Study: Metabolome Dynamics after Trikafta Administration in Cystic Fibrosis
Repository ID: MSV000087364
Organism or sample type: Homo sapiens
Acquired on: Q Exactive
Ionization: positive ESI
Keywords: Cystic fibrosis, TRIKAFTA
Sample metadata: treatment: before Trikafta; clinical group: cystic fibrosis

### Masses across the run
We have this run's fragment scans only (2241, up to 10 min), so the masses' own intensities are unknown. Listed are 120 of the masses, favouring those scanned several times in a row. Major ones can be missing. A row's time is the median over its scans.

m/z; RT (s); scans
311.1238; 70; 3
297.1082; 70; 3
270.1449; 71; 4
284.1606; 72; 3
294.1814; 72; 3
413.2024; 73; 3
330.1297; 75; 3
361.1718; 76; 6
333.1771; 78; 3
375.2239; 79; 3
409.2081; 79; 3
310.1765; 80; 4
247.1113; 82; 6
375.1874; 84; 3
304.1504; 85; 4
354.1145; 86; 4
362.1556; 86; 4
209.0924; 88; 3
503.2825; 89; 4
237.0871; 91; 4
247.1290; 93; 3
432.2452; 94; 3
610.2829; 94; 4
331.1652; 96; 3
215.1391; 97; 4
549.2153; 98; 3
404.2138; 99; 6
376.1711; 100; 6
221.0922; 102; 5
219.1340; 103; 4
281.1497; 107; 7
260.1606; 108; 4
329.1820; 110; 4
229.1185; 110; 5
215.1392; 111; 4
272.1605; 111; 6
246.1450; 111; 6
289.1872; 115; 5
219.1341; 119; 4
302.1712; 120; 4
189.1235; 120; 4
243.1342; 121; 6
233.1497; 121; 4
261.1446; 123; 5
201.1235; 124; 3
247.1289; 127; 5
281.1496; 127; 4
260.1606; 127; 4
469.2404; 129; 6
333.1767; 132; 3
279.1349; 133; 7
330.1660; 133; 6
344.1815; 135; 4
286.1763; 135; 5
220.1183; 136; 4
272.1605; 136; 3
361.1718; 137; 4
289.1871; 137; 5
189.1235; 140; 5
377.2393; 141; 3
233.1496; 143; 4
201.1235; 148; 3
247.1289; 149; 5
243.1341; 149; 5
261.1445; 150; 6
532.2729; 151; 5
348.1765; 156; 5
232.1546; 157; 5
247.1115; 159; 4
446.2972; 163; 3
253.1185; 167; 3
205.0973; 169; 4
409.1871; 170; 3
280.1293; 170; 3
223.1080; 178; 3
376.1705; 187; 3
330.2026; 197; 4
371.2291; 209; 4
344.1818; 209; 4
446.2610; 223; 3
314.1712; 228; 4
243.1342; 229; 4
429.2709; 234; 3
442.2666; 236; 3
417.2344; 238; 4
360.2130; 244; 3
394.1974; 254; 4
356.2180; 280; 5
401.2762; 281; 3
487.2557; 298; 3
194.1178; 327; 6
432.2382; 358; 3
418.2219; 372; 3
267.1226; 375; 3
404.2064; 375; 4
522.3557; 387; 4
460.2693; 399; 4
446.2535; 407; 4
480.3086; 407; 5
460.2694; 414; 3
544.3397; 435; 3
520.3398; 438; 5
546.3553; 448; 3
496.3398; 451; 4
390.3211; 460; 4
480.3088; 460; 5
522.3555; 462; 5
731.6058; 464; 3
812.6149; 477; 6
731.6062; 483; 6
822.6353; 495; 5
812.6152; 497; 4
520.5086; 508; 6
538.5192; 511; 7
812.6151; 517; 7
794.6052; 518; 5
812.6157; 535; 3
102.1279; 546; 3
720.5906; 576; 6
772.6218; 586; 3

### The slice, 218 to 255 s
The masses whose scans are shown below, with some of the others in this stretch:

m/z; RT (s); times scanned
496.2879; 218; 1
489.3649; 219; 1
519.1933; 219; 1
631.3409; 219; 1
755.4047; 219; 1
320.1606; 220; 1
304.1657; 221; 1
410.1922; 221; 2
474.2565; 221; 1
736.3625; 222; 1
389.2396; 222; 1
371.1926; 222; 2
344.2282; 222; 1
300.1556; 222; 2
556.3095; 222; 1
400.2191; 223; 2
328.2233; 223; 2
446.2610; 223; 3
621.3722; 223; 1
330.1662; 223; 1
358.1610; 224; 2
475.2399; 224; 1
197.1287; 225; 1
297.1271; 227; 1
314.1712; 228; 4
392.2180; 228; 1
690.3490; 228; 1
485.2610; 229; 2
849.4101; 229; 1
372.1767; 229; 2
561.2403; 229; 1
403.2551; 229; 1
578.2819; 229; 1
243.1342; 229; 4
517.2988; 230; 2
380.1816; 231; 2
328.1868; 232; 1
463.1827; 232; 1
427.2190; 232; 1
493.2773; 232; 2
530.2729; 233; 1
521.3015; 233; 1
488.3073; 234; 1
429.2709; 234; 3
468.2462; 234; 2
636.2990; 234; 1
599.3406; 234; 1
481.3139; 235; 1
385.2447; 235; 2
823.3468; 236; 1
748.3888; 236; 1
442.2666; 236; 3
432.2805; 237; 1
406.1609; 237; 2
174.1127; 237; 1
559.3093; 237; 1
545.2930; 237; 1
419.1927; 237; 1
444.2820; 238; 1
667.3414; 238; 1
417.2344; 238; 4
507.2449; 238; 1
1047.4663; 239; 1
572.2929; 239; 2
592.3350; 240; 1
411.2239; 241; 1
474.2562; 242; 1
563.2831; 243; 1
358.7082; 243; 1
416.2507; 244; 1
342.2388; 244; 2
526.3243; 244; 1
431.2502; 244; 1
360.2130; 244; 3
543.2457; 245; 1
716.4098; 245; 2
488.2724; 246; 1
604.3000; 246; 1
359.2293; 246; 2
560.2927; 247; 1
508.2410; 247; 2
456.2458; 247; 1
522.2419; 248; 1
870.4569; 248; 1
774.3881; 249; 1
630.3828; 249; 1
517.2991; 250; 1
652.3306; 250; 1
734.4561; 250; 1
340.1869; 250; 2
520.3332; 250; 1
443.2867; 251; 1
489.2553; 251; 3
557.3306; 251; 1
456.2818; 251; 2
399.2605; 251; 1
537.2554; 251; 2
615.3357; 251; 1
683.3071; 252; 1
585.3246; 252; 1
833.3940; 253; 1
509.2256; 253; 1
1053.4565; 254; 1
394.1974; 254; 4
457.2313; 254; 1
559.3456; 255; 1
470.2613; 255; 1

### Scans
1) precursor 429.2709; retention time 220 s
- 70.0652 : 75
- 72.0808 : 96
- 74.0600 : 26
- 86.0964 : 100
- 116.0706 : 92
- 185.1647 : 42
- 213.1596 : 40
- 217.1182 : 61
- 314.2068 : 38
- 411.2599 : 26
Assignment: C20H37N4O6+; most likely C20H36N4O6 as [M+H]+. No structure assigned.
Peak assignments: 70.0652 C4H8N+ | 72.0808 C4H10N+ | 74.0600 C3H8NO+ | 86.0964 C5H12N+ | 116.0706 C5H10NO2+ | 185.1647 C10H21N2O+ | 213.1596 C11H21N2O2+ | 217.1182 C9H17N2O4+ | 314.2068 C15H28N3O4+ | 411.2599 C20H35N4O5+
Possible structures for C20H36N4O6 [M+H]+ (probability): CC(C)CC(NC(=O)C(N)C(C)C)C(=O)NC(C(=O)N1CCCC1C(=O)O)C(C)O (in silico) (0.20) | something else (0.80)

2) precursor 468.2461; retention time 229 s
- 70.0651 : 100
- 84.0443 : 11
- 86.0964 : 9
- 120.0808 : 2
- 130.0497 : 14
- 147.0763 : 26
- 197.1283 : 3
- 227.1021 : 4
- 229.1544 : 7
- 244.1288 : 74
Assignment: Composition C21H34N5O7+; not identified further. Likely class: Polypeptides.
Peak assignments: 70.0651 C4H8N+ | 84.0443 C4H6NO+ | 86.0964 C5H12N+ | 130.0497 C5H8NO3+ | 147.0763 C5H11N2O3+ | 227.1021 C10H15N2O4+ | 229.1544 C11H21N2O3+ | 244.1288 C10H18N3O4+

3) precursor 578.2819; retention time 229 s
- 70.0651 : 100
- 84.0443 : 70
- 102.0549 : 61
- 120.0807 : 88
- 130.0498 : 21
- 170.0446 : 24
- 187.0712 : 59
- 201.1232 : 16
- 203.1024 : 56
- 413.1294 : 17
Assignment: C27H40N5O9+; most likely C27H39N5O9 as [M+H]+. No structure assigned.
Peak assignments: 70.0651 C4H8N+ | 84.0443 C4H6NO+ | 102.0549 C4H8NO2+ | 120.0807 C8H10N+ | 130.0498 C5H8NO3+ | 170.0446 C7H8NO4+ | 187.0712 C7H11N2O4+ | 201.1232 C9H17N2O3+ | 203.1024 C8H15N2O4+ | 413.1294 C16H21N4O9+

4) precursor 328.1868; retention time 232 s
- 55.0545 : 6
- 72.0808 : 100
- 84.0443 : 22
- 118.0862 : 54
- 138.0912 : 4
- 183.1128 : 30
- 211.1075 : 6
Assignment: C15H26N3O5+; most likely C15H25N3O5 as [M+H]+. No structure assigned.
Peak assignments: 55.0545 C4H7+ | 72.0808 C4H10N+ | 84.0443 C4H6NO+ | 118.0862 C5H12NO2+ | 183.1128 C9H15N2O2+ | 211.1075 C10H15N2O3+
Possible structures (probability): CC(C)C(NC(=O)C(NC(=O)C1CCC(=O)N1)C(C)C)C(=O)O as [M+H]+ (in silico) (0.19) | Glu-Val-Val, CC(C)C(NC(=O)C(NC(=O)C(N)CCC(=O)O)C(C)C)C(=O)O as [M+H-H2O]+ (0.11) | something else (0.70)

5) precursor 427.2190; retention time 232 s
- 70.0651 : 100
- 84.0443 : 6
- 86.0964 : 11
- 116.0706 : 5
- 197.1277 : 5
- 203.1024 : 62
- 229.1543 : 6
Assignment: C19H31N4O7+; most likely C19H30N4O7 as [M+H]+. No structure assigned.
Peak assignments: 70.0651 C4H8N+ | 84.0443 C4H6NO+ | 86.0964 C5H12N+ | 116.0706 C5H10NO2+ | 197.1277 C10H17N2O2+ | 203.1024 C8H15N2O4+ | 229.1543 C11H21N2O3+
Possible structures for C19H30N4O7 [M+H]+ (probability): CCC(C)C(NC(=O)C1CCC(=O)N1)C(=O)N1CCCC1C(=O)NC(CO)C(=O)O (in silico) (0.07) | CC(C)CC(NC(=O)C1CCC(=O)N1)C(=O)N1CCCC1C(=O)NC(CO)C(=O)O (in silico) (0.05) | something else (0.88)

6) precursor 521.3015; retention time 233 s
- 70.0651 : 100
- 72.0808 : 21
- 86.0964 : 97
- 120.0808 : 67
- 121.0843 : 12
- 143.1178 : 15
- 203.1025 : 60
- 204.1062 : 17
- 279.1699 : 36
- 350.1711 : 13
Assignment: Low-mass fragments fit 143.1178 C7H15N2O+, 120.0808 C8H10N+, 86.0964 C5H12N+, 72.0808 C4H10N+, 70.0651 C4H8N+. Commonly read as 120.0808 (phenylalanine immonium), 86.0964 (leucine or isoleucine immonium), 70.0651 (proline immonium), though other structures fit. No formula scored well. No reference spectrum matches.

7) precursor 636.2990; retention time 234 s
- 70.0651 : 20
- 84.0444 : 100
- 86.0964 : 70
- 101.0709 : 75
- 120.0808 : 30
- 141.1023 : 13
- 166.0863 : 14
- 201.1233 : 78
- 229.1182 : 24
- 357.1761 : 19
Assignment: C28H42N7O10+; most likely C28H41N7O10 as [M+H]+. No structure assigned. Likely class: Polypeptides.
Peak assignments: 70.0651 C4H8N+ | 84.0444 C4H6NO+ | 86.0964 C5H12N+ | 101.0709 C4H9N2O+ | 120.0808 C8H10N+ | 141.1023 C7H13N2O+ | 166.0863 C9H12NO2+ | 201.1233 C9H17N2O3+ | 229.1182 C10H17N2O4+
Possible structures for C28H41N7O10 [M+H]+ (probability): CC(C)CC(NC(=O)C(N)CC(=O)O)C(=O)NC(CCC(N)=O)C(=O)NC(CC(N)=O)C(=O)NC(Cc1ccccc1)C(=O)O (in silico) (0.20) | something else (0.80)

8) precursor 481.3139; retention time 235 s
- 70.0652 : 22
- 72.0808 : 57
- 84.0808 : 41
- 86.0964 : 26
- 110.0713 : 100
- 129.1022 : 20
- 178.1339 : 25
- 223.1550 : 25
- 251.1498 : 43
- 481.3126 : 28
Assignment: C23H41N6O5+; most likely C23H40N6O5 as [M+H]+. No structure assigned.
Peak assignments: 70.0652 C4H8N+ | 72.0808 C4H10N+ | 84.0808 C5H10N+ | 86.0964 C5H12N+ | 110.0713 C5H8N3+ | 129.1022 C6H13N2O+ | 178.1339 C10H16N3+ | 223.1550 C11H19N4O+ | 251.1498 C12H19N4O2+ | 481.3126 C23H41N6O5+ (precursor)

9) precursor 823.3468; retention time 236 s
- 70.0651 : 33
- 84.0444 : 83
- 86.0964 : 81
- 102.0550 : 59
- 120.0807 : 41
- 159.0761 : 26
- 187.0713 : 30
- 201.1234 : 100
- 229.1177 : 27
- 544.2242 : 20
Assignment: Tentatively CC(C)CC(NC(=O)C(N)CC(=O)O)C(=O)NCC(=O)NC(CCC(=O)O)C(=O)NC(CCC(=O)O)C(=O)NC(CC(N)=O)C(=O)NC(Cc1ccccc1)C(=O)O or a related isomer (C35H50N8O15, [M+H]+).
Peak assignments: 70.0651 C4H8N+ | 84.0444 C4H6NO+ | 86.0964 C5H12N+ | 102.0550 C4H8NO2+ | 120.0807 C8H10N+ | 159.0761 C6H11N2O3+ | 187.0713 C7H11N2O4+ | 201.1234 C9H17N2O3+ | 229.1177 C10H17N2O4+

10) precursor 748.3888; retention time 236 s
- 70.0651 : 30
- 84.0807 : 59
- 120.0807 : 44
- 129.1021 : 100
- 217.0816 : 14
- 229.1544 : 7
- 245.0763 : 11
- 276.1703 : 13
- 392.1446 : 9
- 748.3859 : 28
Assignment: C35H54N7O11+; most likely C35H53N7O11 as [M+H]+. No structure assigned. Likely class: Polypeptides.
Peak assignments: 70.0651 C4H8N+ | 84.0807 C5H10N+ | 120.0807 C8H10N+ | 129.1021 C6H13N2O+ | 217.0816 C8H13N2O5+ | 229.1544 C11H21N2O3+ | 245.0763 C9H13N2O6+ | 276.1703 C15H22N3O2+ | 748.3859 C35H54N7O11+ (precursor)

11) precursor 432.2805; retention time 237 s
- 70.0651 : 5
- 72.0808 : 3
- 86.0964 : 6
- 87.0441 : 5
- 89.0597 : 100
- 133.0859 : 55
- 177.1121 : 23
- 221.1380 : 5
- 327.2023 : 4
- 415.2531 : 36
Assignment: Likely Nonaethylene glycol, OCCOCCOCCOCCOCCOCCOCCOCCOCCO (C18H38O10, [M+NH4]+).
Peak assignments: 87.0441 C4H7O2+ | 89.0597 C4H9O2+ from *CCOCCO | 133.0859 C6H13O3+ from *CCOCCOCCO | 177.1121 C8H17O4+ from *CCOCCOCCOCCO | 221.1380 C10H21O5+ from *CCOCCOCCOCCOCCO | 415.2531 C18H39O10+
Possible structures for C18H38O10 [M+NH4]+ (probability): Nonaethylene glycol, OCCOCCOCCOCCOCCOCCOCCOCCOCCO (0.88) | something else (0.12)

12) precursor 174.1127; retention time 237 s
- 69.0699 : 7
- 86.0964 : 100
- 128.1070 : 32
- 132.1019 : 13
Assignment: Tentatively N-acetyl-l-leucine, CC(=O)NC(CC(C)C)C(=O)O or a related isomer (C8H15NO3, [M+H]+). Likely class: Carboxylic acids and derivatives.
Peak assignments: 69.0699 C5H9+ | 86.0964 C5H12N+ | 128.1070 C7H14NO+ | 132.1019 C6H14NO2+

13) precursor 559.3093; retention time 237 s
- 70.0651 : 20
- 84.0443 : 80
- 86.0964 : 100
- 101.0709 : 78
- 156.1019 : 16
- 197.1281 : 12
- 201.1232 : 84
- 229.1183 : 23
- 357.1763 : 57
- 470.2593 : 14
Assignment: C24H43N6O9+; most likely C24H42N6O9 as [M+H]+. No structure assigned.
Peak assignments: 70.0651 C4H8N+ | 84.0443 C4H6NO+ | 86.0964 C5H12N+ | 101.0709 C4H9N2O+ | 156.1019 C8H14NO2+ | 197.1281 C10H17N2O2+ | 201.1232 C9H17N2O3+ | 229.1183 C10H17N2O4+ | 357.1763 C15H25N4O6+ | 470.2593 C21H36N5O7+
Possible structures for C24H42N6O9 [M+H]+ (probability): CC(C)CC(NC(=O)C(N)CC(=O)O)C(=O)NC(CCC(N)=O)C(=O)NC(CC(C)C)C(=O)NC(C)C(=O)O (in silico) (0.10) | something else (0.90)

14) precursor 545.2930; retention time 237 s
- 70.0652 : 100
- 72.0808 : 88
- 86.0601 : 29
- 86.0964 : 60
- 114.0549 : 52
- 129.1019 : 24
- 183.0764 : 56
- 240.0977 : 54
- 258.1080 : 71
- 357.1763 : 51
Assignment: C23H41N6O9+; most likely C23H40N6O9 as [M+H]+. No structure assigned. A better scan would help confirm this.
Peak assignments: 70.0652 C4H8N+ | 72.0808 C4H10N+ | 86.0601 C4H8NO+ | 86.0964 C5H12N+ | 114.0549 C5H8NO2+ | 129.1019 C6H13N2O+ | 183.0764 C8H11N2O3+ | 240.0977 C10H14N3O4+ | 258.1080 C10H16N3O5+ | 357.1763 C15H25N4O6+
Possible structures for C23H40N6O9 [M+H]+ (probability): CC(=O)NC(C)C(=O)NC(CO)C(=O)NCC(=O)NC(C(=O)NC(C)C(=O)NC(C(=O)O)C(C)C)C(C)C (in silico) (0.15) | something else (0.85)

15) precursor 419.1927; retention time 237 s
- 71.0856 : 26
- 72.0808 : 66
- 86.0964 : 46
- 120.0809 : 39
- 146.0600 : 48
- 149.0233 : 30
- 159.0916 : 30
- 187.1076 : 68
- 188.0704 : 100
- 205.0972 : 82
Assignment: Tentatively CC(C)C(NC(=O)C(N)CC(=O)O)C(=O)NC(Cc1c[nH]c2ccccc12)C(=O)O or a related isomer (C20H26N4O6, [M+H]+). Likely class: Polypeptides.
Peak assignments: 71.0856 C5H11+ | 72.0808 C4H10N+ | 86.0964 C5H12N+ | 120.0809 C8H10N+ | 146.0600 C9H8NO+ | 149.0233 C8H5O3+ | 159.0916 C10H11N2+ | 187.1076 C8H15N2O3+ | 188.0704 C11H10NO2+ | 205.0972 C11H13N2O2+

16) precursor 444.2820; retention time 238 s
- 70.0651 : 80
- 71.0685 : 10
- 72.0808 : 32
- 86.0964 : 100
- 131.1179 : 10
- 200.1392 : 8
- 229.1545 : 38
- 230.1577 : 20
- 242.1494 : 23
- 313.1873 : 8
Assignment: Tentative composition C20H38N5O6+.
Peak assignments: 70.0651 C4H8N+ | 72.0808 C4H10N+ | 86.0964 C5H12N+ | 131.1179 C6H15N2O+ | 200.1392 C9H18N3O2+ | 229.1545 C11H21N2O3+ | 242.1494 C11H20N3O3+ | 313.1873 C14H25N4O4+

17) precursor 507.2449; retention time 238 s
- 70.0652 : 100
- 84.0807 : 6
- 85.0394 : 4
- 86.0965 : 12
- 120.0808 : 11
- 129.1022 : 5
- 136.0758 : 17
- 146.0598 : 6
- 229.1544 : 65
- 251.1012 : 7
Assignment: Composition C24H35N4O8+; not identified further. Likely class: Polypeptides.
Peak assignments: 70.0652 C4H8N+ | 84.0807 C5H10N+ | 86.0965 C5H12N+ | 120.0808 C8H10N+ | 129.1022 C6H13N2O+ | 136.0758 C8H10NO+ | 146.0598 C9H8NO+ | 229.1544 C11H21N2O3+

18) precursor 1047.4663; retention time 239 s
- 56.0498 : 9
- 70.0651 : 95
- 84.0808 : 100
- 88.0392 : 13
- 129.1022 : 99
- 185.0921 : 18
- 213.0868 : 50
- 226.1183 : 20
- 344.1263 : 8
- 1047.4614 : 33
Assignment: Low-mass fragments fit 129.1022 C6H13N2O+, 88.0392 C3H6NO2+, 84.0808 C5H10N+, 70.0651 C4H8N+, 56.0498 C3H6N+. Commonly read as 84.0808 (lysine or pipecolate immonium), 70.0651 (proline immonium), though other structures fit. No formula scored well. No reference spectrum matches.

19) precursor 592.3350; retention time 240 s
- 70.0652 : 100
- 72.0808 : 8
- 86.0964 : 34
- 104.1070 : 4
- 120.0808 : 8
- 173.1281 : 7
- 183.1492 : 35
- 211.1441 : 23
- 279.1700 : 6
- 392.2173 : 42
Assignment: Low-mass fragments fit 120.0808 C8H10N+, 86.0964 C5H12N+, 72.0808 C4H10N+, 70.0652 C4H8N+. Commonly read as 86.0964 (leucine or isoleucine immonium), 70.0652 (proline immonium), though other structures fit. No formula scored well. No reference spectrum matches.

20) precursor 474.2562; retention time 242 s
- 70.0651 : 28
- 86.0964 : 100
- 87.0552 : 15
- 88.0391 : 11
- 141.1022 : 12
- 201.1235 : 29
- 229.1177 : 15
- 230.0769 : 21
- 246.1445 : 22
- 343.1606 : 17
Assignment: C20H36N5O8+; most likely C20H35N5O8 as [M+H]+. No structure assigned.
Peak assignments: 70.0651 C4H8N+ | 86.0964 C5H12N+ | 87.0552 C3H7N2O+ | 88.0391 C3H6NO2+ | 141.1022 C7H13N2O+ | 201.1235 C9H17N2O3+ | 229.1177 C10H17N2O4+ | 230.0769 C8H12N3O5+ | 246.1445 C10H20N3O4+ | 343.1606 C14H23N4O6+

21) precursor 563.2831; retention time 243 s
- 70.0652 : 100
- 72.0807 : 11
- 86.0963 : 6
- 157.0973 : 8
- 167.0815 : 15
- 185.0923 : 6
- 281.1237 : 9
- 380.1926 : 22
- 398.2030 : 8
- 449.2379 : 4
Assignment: C26H39N6O8+; most likely C26H38N6O8 as [M+H]+. No structure assigned.
Peak assignments: 70.0652 C4H8N+ | 72.0807 C4H10N+ | 86.0963 C5H12N+ | 157.0973 C7H13N2O2+ | 167.0815 C8H11N2O2+ | 185.0923 C8H13N2O3+ | 380.1926 C17H26N5O5+ | 398.2030 C17H28N5O6+ | 449.2379 C22H33N4O6+

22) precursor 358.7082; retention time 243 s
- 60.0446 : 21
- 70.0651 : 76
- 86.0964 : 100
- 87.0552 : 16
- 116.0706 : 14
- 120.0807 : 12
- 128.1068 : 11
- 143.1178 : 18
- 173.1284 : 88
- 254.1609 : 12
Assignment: Low-mass fragments fit 143.1178 C7H15N2O+, 128.1068 C7H14NO+, 120.0807 C8H10N+, 116.0706 C5H10NO2+, 87.0552 C3H7N2O+, 86.0964 C5H12N+, 70.0651 C4H8N+, 60.0446 C2H6NO+. Commonly read as 86.0964 (leucine or isoleucine immonium), 70.0651 (proline immonium), though other structures fit. No formula scored well. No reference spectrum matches.

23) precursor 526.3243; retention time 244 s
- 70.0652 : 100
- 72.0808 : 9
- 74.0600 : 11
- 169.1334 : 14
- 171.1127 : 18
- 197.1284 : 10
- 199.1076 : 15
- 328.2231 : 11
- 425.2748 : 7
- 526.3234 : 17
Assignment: C25H44N5O7+; most likely C25H43N5O7 as [M+H]+. No structure assigned. Likely class: Polypeptides.
Peak assignments: 70.0652 C4H8N+ | 72.0808 C4H10N+ | 74.0600 C3H8NO+ | 169.1334 C9H17N2O+ | 171.1127 C8H15N2O2+ | 197.1284 C10H17N2O2+ | 199.1076 C9H15N2O3+ | 328.2231 C16H30N3O4+ | 425.2748 C21H37N4O5+ | 526.3234 C25H44N5O7+ (precursor)

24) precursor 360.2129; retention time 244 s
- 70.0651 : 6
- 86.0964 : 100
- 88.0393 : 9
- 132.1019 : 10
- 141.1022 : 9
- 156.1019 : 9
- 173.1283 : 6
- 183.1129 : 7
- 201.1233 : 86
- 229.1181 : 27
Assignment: C16H30N3O6+; most likely C16H29N3O6 as [M+H]+. No structure assigned. Likely class: Polypeptides.
Peak assignments: 70.0651 C4H8N+ | 86.0964 C5H12N+ | 88.0393 C3H6NO2+ | 132.1019 C6H14NO2+ | 141.1022 C7H13N2O+ | 156.1019 C8H14NO2+ | 173.1283 C8H17N2O2+ | 183.1129 C9H15N2O2+ | 201.1233 C9H17N2O3+ | 229.1181 C10H17N2O4+
Possible structures for C16H29N3O6 [M+H]+ (probability): Asp-Ile-Ile, CCC(C)C(NC(=O)C(NC(=O)C(N)CC(=O)O)C(C)CC)C(=O)O (0.11) | Asp-Leu-Ile, CCC(C)C(NC(=O)C(CC(C)C)NC(=O)C(N)CC(=O)O)C(=O)O (0.08) | Asp-Leu-Leu, CC(C)CC(NC(=O)C(CC(C)C)NC(=O)C(N)CC(=O)O)C(=O)O (0.07) | Asp-Ile-Leu, CCC(C)C(NC(=O)C(N)CC(=O)O)C(=O)NC(CC(C)C)C(=O)O (0.07) | something else (0.67)

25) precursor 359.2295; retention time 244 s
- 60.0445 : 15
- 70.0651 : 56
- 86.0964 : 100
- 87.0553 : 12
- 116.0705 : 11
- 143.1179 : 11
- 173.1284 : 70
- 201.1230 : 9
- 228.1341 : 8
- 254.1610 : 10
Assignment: C16H31N4O5+; most likely C16H30N4O5 as [M+H]+. No structure assigned. A better scan would help confirm this.
Peak assignments: 60.0445 C2H6NO+ | 70.0651 C4H8N+ | 86.0964 C5H12N+ | 87.0553 C3H7N2O+ | 116.0705 C5H10NO2+ | 143.1179 C7H15N2O+ | 173.1284 C8H17N2O2+ | 201.1230 C9H17N2O3+ | 228.1341 C10H18N3O3+
Possible structures for C16H30N4O5 [M+H]+ (probability): Leu-Asn-Ile, CCC(C)C(NC(=O)C(CC(N)=O)NC(=O)C(N)CC(C)C)C(=O)O (0.14) | Ile-Asn-Ile, CCC(C)C(N)C(=O)NC(CC(N)=O)C(=O)NC(C(=O)O)C(C)CC (0.09) | Ile-Asn-Leu, CCC(C)C(N)C(=O)NC(CC(N)=O)C(=O)NC(CC(C)C)C(=O)O (0.05) | Leu-Asn-Leu, CC(C)CC(N)C(=O)NC(CC(N)=O)C(=O)NC(CC(C)C)C(=O)O (0.05) | something else (0.67)

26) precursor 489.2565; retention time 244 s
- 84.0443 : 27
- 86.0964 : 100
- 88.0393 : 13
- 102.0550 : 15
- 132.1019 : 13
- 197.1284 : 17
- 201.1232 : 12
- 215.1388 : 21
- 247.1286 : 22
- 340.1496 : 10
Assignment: C21H37N4O9+; most likely C21H36N4O9 as [M+H]+. No structure assigned. Likely class: Polypeptides.
Peak assignments: 84.0443 C4H6NO+ | 86.0964 C5H12N+ | 88.0393 C3H6NO2+ | 102.0550 C4H8NO2+ | 132.1019 C6H14NO2+ | 197.1284 C10H17N2O2+ | 201.1232 C9H17N2O3+ | 215.1388 C10H19N2O3+ | 247.1286 C10H19N2O5+ | 340.1496 C15H22N3O6+

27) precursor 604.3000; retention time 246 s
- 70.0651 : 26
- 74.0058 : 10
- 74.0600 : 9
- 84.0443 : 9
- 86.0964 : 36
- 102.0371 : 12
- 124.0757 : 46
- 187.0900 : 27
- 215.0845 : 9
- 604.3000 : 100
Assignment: Low-mass fragments fit 124.0757 C7H10NO+, 86.0964 C5H12N+, 84.0443 C4H6NO+, 74.0600 C3H8NO+, 70.0651 C4H8N+. Commonly read as 86.0964 (leucine or isoleucine immonium), 84.0443 (glutamate or glutamine fragment), 70.0651 (proline immonium), though other structures fit. No formula scored well. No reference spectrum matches.

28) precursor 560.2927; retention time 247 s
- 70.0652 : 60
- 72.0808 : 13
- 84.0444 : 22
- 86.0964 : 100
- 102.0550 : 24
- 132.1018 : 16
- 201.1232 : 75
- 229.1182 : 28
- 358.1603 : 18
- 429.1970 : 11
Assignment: C24H42N5O10+; most likely C24H41N5O10 as [M+H]+. No structure assigned.
Peak assignments: 70.0652 C4H8N+ | 72.0808 C4H10N+ | 84.0444 C4H6NO+ | 86.0964 C5H12N+ | 102.0550 C4H8NO2+ | 132.1018 C6H14NO2+ | 201.1232 C9H17N2O3+ | 229.1182 C10H17N2O4+ | 358.1603 C15H24N3O7+ | 429.1970 C18H29N4O8+

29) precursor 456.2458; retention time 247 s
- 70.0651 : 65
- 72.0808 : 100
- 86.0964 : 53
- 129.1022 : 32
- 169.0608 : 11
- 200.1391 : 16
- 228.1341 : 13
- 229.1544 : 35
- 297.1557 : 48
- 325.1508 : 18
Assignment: C20H34N5O7+; most likely C20H33N5O7 as [M+H]+. No structure assigned.
Peak assignments: 70.0651 C4H8N+ | 72.0808 C4H10N+ | 86.0964 C5H12N+ | 129.1022 C6H13N2O+ | 169.0608 C7H9N2O3+ | 200.1391 C9H18N3O2+ | 228.1341 C10H18N3O3+ | 229.1544 C11H21N2O3+ | 297.1557 C13H21N4O4+ | 325.1508 C14H21N4O5+

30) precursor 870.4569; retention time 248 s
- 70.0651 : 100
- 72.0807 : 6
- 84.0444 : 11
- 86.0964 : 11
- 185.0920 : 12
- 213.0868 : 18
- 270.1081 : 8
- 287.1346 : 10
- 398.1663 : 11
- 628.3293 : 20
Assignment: C38H64N9O14+; most likely C38H63N9O14 as [M+H]+. No structure assigned. Likely class: Polypeptides.
Peak assignments: 70.0651 C4H8N+ | 72.0807 C4H10N+ | 84.0444 C4H6NO+ | 86.0964 C5H12N+ | 185.0920 C8H13N2O3+ | 213.0868 C9H13N2O4+ | 270.1081 C11H16N3O5+

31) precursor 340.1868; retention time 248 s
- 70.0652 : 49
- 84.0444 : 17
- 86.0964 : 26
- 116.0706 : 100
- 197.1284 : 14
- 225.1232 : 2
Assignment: Tentatively CCC(C)C(NC(=O)C1CCC(=O)N1)C(=O)N1CCCC1C(=O)O or a related isomer (C16H25N3O5, [M+H]+).
Peak assignments: 70.0652 C4H8N+ | 84.0444 C4H6NO+ | 86.0964 C5H12N+ | 116.0706 C5H10NO2+ | 197.1284 C10H17N2O2+

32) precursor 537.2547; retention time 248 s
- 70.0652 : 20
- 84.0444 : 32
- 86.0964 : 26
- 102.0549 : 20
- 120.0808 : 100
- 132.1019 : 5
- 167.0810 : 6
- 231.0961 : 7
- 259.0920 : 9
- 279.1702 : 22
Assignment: C25H37N4O9+; most likely C25H36N4O9 as [M+H]+. No structure assigned. Likely class: Polypeptides.
Peak assignments: 70.0652 C4H8N+ | 84.0444 C4H6NO+ | 86.0964 C5H12N+ | 102.0549 C4H8NO2+ | 120.0808 C8H10N+ | 132.1019 C6H14NO2+ | 167.0810 C8H11N2O2+ | 259.0920 C10H15N2O6+ | 279.1702 C15H23N2O3+
Possible structures for C25H36N4O9 [M+H]+ (probability): CCC(C)C(NC(=O)C(Cc1ccccc1)NC(=O)C(CCC(=O)O)NC(=O)C(N)CCC(=O)O)C(=O)O (in silico) (0.11) | something else (0.89)

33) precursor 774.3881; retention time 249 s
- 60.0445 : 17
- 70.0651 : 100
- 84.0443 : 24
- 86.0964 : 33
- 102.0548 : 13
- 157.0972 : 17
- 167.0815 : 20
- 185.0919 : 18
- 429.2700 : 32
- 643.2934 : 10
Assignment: Low-mass fragments fit 167.0815 C8H11N2O2+, 157.0972 C7H13N2O2+, 102.0548 C4H8NO2+, 86.0964 C5H12N+, 84.0443 C4H6NO+, 70.0651 C4H8N+, 60.0445 C2H6NO+. Commonly read as 86.0964 (leucine or isoleucine immonium), 84.0443 (glutamate or glutamine fragment), 70.0651 (proline immonium), though other structures fit. No formula scored well. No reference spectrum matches.

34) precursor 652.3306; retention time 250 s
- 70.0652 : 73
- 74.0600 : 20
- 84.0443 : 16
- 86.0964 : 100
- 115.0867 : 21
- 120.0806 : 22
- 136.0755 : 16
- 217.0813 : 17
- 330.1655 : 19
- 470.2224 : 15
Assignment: C29H46N7O10+; most likely C29H45N7O10 as [M+H]+. No structure assigned.
Peak assignments: 70.0652 C4H8N+ | 74.0600 C3H8NO+ | 84.0443 C4H6NO+ | 86.0964 C5H12N+ | 115.0867 C5H11N2O+ | 120.0806 C8H10N+ | 136.0755 C8H10NO+ | 217.0813 C8H13N2O5+ | 330.1655 C14H24N3O6+

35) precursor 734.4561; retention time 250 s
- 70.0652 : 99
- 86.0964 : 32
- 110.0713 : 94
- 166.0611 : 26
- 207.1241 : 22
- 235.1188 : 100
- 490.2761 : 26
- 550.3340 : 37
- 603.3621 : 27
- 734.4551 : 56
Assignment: C35H60N9O8+; most likely C35H59N9O8 as [M+H]+. No structure assigned. Likely class: Polypeptides.
Peak assignments: 70.0652 C4H8N+ | 86.0964 C5H12N+ | 110.0713 C5H8N3+ | 166.0611 C7H8N3O2+ | 207.1241 C10H15N4O+ | 235.1188 C11H15N4O2+ | 490.2761 C23H36N7O5+ | 550.3340 C26H44N7O6+ | 734.4551 C35H60N9O8+ (precursor)

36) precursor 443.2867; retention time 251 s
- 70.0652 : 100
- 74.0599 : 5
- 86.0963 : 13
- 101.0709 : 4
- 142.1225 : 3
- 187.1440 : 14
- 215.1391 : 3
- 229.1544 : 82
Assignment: C21H39N4O6+; most likely C21H38N4O6 as [M+H]+. No structure assigned.
Peak assignments: 70.0652 C4H8N+ | 74.0599 C3H8NO+ | 86.0963 C5H12N+ | 101.0709 C4H9N2O+ | 187.1440 C9H19N2O2+ | 229.1544 C11H21N2O3+

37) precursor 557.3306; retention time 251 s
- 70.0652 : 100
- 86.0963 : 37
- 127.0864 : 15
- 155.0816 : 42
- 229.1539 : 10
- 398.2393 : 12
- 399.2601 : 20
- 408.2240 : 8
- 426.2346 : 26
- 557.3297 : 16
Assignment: Tentative composition C25H45N6O8+.
Peak assignments: 70.0652 C4H8N+ | 86.0963 C5H12N+ | 127.0864 C6H11N2O+ | 155.0816 C7H11N2O2+ | 229.1539 C11H21N2O3+ | 398.2393 C18H32N5O5+ | 399.2601 C19H35N4O5+ | 408.2240 C19H30N5O5+ | 426.2346 C19H32N5O6+ | 557.3297 C25H45N6O8+ (precursor)

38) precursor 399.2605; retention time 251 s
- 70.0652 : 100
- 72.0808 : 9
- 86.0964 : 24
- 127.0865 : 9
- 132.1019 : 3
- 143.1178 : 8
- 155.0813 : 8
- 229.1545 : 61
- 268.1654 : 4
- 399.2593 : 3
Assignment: Composition C19H35N4O5+; not identified further.
Peak assignments: 70.0652 C4H8N+ | 72.0808 C4H10N+ | 86.0964 C5H12N+ | 127.0865 C6H11N2O+ | 143.1178 C7H15N2O+ | 155.0813 C7H11N2O2+ | 229.1545 C11H21N2O3+ | 399.2593 C19H35N4O5+ (precursor)

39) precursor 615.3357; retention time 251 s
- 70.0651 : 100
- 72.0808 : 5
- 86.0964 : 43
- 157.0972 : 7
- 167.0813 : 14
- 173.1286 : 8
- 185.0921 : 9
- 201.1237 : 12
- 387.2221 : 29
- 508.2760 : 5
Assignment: C27H47N6O10+; most likely C27H46N6O10 as [M+H]+. No structure assigned.
Peak assignments: 70.0651 C4H8N+ | 72.0808 C4H10N+ | 86.0964 C5H12N+ | 157.0972 C7H13N2O2+ | 167.0813 C8H11N2O2+ | 173.1286 C8H17N2O2+ | 185.0921 C8H13N2O3+ | 201.1237 C9H17N2O3+ | 508.2760 C24H38N5O7+

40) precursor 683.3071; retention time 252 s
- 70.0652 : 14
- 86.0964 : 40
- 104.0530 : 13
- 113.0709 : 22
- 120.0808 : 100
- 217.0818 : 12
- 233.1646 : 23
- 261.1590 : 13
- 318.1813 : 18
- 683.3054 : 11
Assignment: C30H47N6O10S+; most likely C30H46N6O10S as [M+H]+. No structure assigned. Likely class: Polypeptides.
Peak assignments: 70.0652 C4H8N+ | 86.0964 C5H12N+ | 104.0530 C4H10NS+ | 113.0709 C5H9N2O+ | 120.0808 C8H10N+ | 217.0818 C8H13N2O5+ | 233.1646 C14H21N2O+ | 261.1590 C15H21N2O2+ | 318.1813 C17H24N3O3+ | 683.3054 C30H47N6O10S+ (precursor)
Possible structures for C30H46N6O10S [M+H]+ (probability): CSCCC(NC(=O)CNC(=O)C(Cc1ccccc1)NC(=O)C(N)CC(C)C)C(=O)NC(CCC(=O)O)C(=O)NC(CO)C(=O)O (in silico) (0.12) | something else (0.88)

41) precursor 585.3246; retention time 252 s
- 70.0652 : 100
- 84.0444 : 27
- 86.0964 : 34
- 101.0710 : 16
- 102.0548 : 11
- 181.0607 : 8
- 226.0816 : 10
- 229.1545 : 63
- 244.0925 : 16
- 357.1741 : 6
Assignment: C26H45N6O9+; most likely C26H44N6O9 as [M+H]+. No structure assigned.
Peak assignments: 70.0652 C4H8N+ | 84.0444 C4H6NO+ | 86.0964 C5H12N+ | 101.0710 C4H9N2O+ | 102.0548 C4H8NO2+ | 181.0607 C8H9N2O3+ | 226.0816 C9H12N3O4+ | 229.1545 C11H21N2O3+ | 244.0925 C9H14N3O5+

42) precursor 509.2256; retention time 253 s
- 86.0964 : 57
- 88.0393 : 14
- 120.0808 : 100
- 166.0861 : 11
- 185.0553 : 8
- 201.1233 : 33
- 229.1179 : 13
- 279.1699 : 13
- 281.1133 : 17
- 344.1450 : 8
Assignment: C23H33N4O9+; most likely C23H32N4O9 as [M+H]+. No structure assigned.
Peak assignments: 86.0964 C5H12N+ | 88.0393 C3H6NO2+ | 120.0808 C8H10N+ | 166.0861 C9H12NO2+ | 185.0553 C7H9N2O4+ | 201.1233 C9H17N2O3+ | 229.1179 C10H17N2O4+ | 279.1699 C15H23N2O3+ | 281.1133 C13H17N2O5+ | 344.1450 C14H22N3O7+

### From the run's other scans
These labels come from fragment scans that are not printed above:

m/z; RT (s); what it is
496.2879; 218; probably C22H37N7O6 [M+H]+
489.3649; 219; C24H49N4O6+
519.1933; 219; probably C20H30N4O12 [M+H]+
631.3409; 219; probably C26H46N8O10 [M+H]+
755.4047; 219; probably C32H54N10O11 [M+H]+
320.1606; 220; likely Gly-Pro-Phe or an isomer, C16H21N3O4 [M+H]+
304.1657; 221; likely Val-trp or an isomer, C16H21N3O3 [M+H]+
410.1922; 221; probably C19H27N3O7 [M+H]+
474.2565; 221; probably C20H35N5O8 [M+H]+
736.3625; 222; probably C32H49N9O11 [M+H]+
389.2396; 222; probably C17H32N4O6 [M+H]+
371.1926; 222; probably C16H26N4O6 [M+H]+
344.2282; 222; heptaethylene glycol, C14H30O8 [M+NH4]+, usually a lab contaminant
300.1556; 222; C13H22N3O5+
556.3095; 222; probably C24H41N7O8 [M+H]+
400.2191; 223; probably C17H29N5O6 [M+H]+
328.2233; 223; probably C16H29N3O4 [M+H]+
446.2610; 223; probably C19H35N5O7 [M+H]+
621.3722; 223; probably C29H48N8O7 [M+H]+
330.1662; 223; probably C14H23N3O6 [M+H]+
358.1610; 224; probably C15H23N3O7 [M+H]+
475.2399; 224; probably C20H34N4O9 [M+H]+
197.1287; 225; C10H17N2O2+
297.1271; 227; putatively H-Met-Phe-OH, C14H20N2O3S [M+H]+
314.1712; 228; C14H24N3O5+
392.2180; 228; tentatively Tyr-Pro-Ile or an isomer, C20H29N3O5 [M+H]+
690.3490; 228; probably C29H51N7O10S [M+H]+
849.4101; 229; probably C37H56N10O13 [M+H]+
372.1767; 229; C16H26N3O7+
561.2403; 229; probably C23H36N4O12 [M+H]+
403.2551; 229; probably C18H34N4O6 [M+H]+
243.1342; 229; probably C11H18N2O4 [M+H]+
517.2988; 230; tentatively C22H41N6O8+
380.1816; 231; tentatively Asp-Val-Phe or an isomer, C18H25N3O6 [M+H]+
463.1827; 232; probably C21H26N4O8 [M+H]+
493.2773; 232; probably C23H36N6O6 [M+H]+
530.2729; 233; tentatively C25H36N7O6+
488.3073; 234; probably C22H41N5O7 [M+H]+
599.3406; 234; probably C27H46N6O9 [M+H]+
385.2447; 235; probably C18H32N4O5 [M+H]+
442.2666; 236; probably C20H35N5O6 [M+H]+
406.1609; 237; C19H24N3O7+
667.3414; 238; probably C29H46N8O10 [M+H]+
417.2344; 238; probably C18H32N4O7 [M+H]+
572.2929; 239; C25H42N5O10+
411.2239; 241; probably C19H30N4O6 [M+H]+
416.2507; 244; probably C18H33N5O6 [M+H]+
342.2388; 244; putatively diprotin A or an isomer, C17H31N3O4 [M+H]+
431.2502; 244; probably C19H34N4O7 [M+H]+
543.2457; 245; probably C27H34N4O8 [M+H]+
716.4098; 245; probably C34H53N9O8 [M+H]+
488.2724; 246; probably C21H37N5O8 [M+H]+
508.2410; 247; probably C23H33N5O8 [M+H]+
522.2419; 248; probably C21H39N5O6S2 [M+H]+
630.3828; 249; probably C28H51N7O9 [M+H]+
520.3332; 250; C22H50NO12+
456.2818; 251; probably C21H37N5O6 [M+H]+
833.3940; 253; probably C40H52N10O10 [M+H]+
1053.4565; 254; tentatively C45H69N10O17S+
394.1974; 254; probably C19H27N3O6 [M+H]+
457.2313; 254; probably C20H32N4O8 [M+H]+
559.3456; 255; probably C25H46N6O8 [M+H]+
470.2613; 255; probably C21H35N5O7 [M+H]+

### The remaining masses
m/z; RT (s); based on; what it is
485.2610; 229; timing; probably [2M+H]+ of the molecule that gives 243.1342 (C11H18N2O4)
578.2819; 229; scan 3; probably C27H39N5O9 [M+H]+
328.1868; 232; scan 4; probably C15H25N3O5 [M+H]+
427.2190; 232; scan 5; probably C19H30N4O7 [M+H]+
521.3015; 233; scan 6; no label
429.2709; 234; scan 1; probably C20H36N4O6 [M+H]+
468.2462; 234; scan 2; C21H34N5O7+
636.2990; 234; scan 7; probably C28H41N7O10 [M+H]+
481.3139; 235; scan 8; probably C23H40N6O5 [M+H]+
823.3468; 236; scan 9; tentatively CC(C)CC(NC(=O)C(N)CC(=O)O)C(=O)NCC(=O)NC(CCC(=O)O)C(=O)NC(CCC(=O)O)C(=O)NC(CC(N)=O)C(=O)NC(Cc1ccccc1)C(=O)O or an isomer, C35H50N8O15 [M+H]+
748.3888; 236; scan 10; probably C35H53N7O11 [M+H]+
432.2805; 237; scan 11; likely Nonaethylene glycol, C18H38O10 [M+NH4]+, usually a lab contaminant
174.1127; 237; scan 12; tentatively N-acetyl-l-leucine or an isomer, C8H15NO3 [M+H]+
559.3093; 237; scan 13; probably C24H42N6O9 [M+H]+
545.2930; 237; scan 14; probably C23H40N6O9 [M+H]+
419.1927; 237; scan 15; tentatively CC(C)C(NC(=O)C(N)CC(=O)O)C(=O)NC(Cc1c[nH]c2ccccc12)C(=O)O or an isomer, C20H26N4O6 [M+H]+
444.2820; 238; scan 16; tentatively C20H38N5O6+
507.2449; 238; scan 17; C24H35N4O8+
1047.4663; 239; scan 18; no label
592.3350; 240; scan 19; no label
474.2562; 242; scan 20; probably C20H35N5O8 [M+H]+
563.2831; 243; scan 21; probably C26H38N6O8 [M+H]+
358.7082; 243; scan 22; no label
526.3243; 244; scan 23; probably C25H43N5O7 [M+H]+
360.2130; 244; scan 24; probably C16H29N3O6 [M+H]+
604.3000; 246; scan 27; no label
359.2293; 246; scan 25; probably C16H30N4O5 [M+H]+
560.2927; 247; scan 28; probably C24H41N5O10 [M+H]+
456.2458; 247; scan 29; probably C20H33N5O7 [M+H]+
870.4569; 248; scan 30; probably C38H63N9O14 [M+H]+
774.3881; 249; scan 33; no label
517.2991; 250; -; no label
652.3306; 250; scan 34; probably C29H45N7O10 [M+H]+
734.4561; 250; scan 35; probably C35H59N9O8 [M+H]+
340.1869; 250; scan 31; tentatively CCC(C)C(NC(=O)C1CCC(=O)N1)C(=O)N1CCCC1C(=O)O or an isomer, C16H25N3O5 [M+H]+
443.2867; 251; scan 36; probably C21H38N4O6 [M+H]+
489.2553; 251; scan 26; probably C21H36N4O9 [M+H]+
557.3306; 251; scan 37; tentatively C25H45N6O8+
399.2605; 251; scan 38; C19H35N4O5+
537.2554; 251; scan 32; probably C25H36N4O9 [M+H]+
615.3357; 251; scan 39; probably C27H46N6O10 [M+H]+
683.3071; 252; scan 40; probably C30H46N6O10S [M+H]+
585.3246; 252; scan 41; probably C26H44N6O9 [M+H]+
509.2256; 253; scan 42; probably C23H32N4O9 [M+H]+

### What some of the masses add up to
- At 229 s, 2 masses probably come from one molecule, C11H18N2O4: 243.1342 [M+H]+ and 485.2610 [2M+H]+.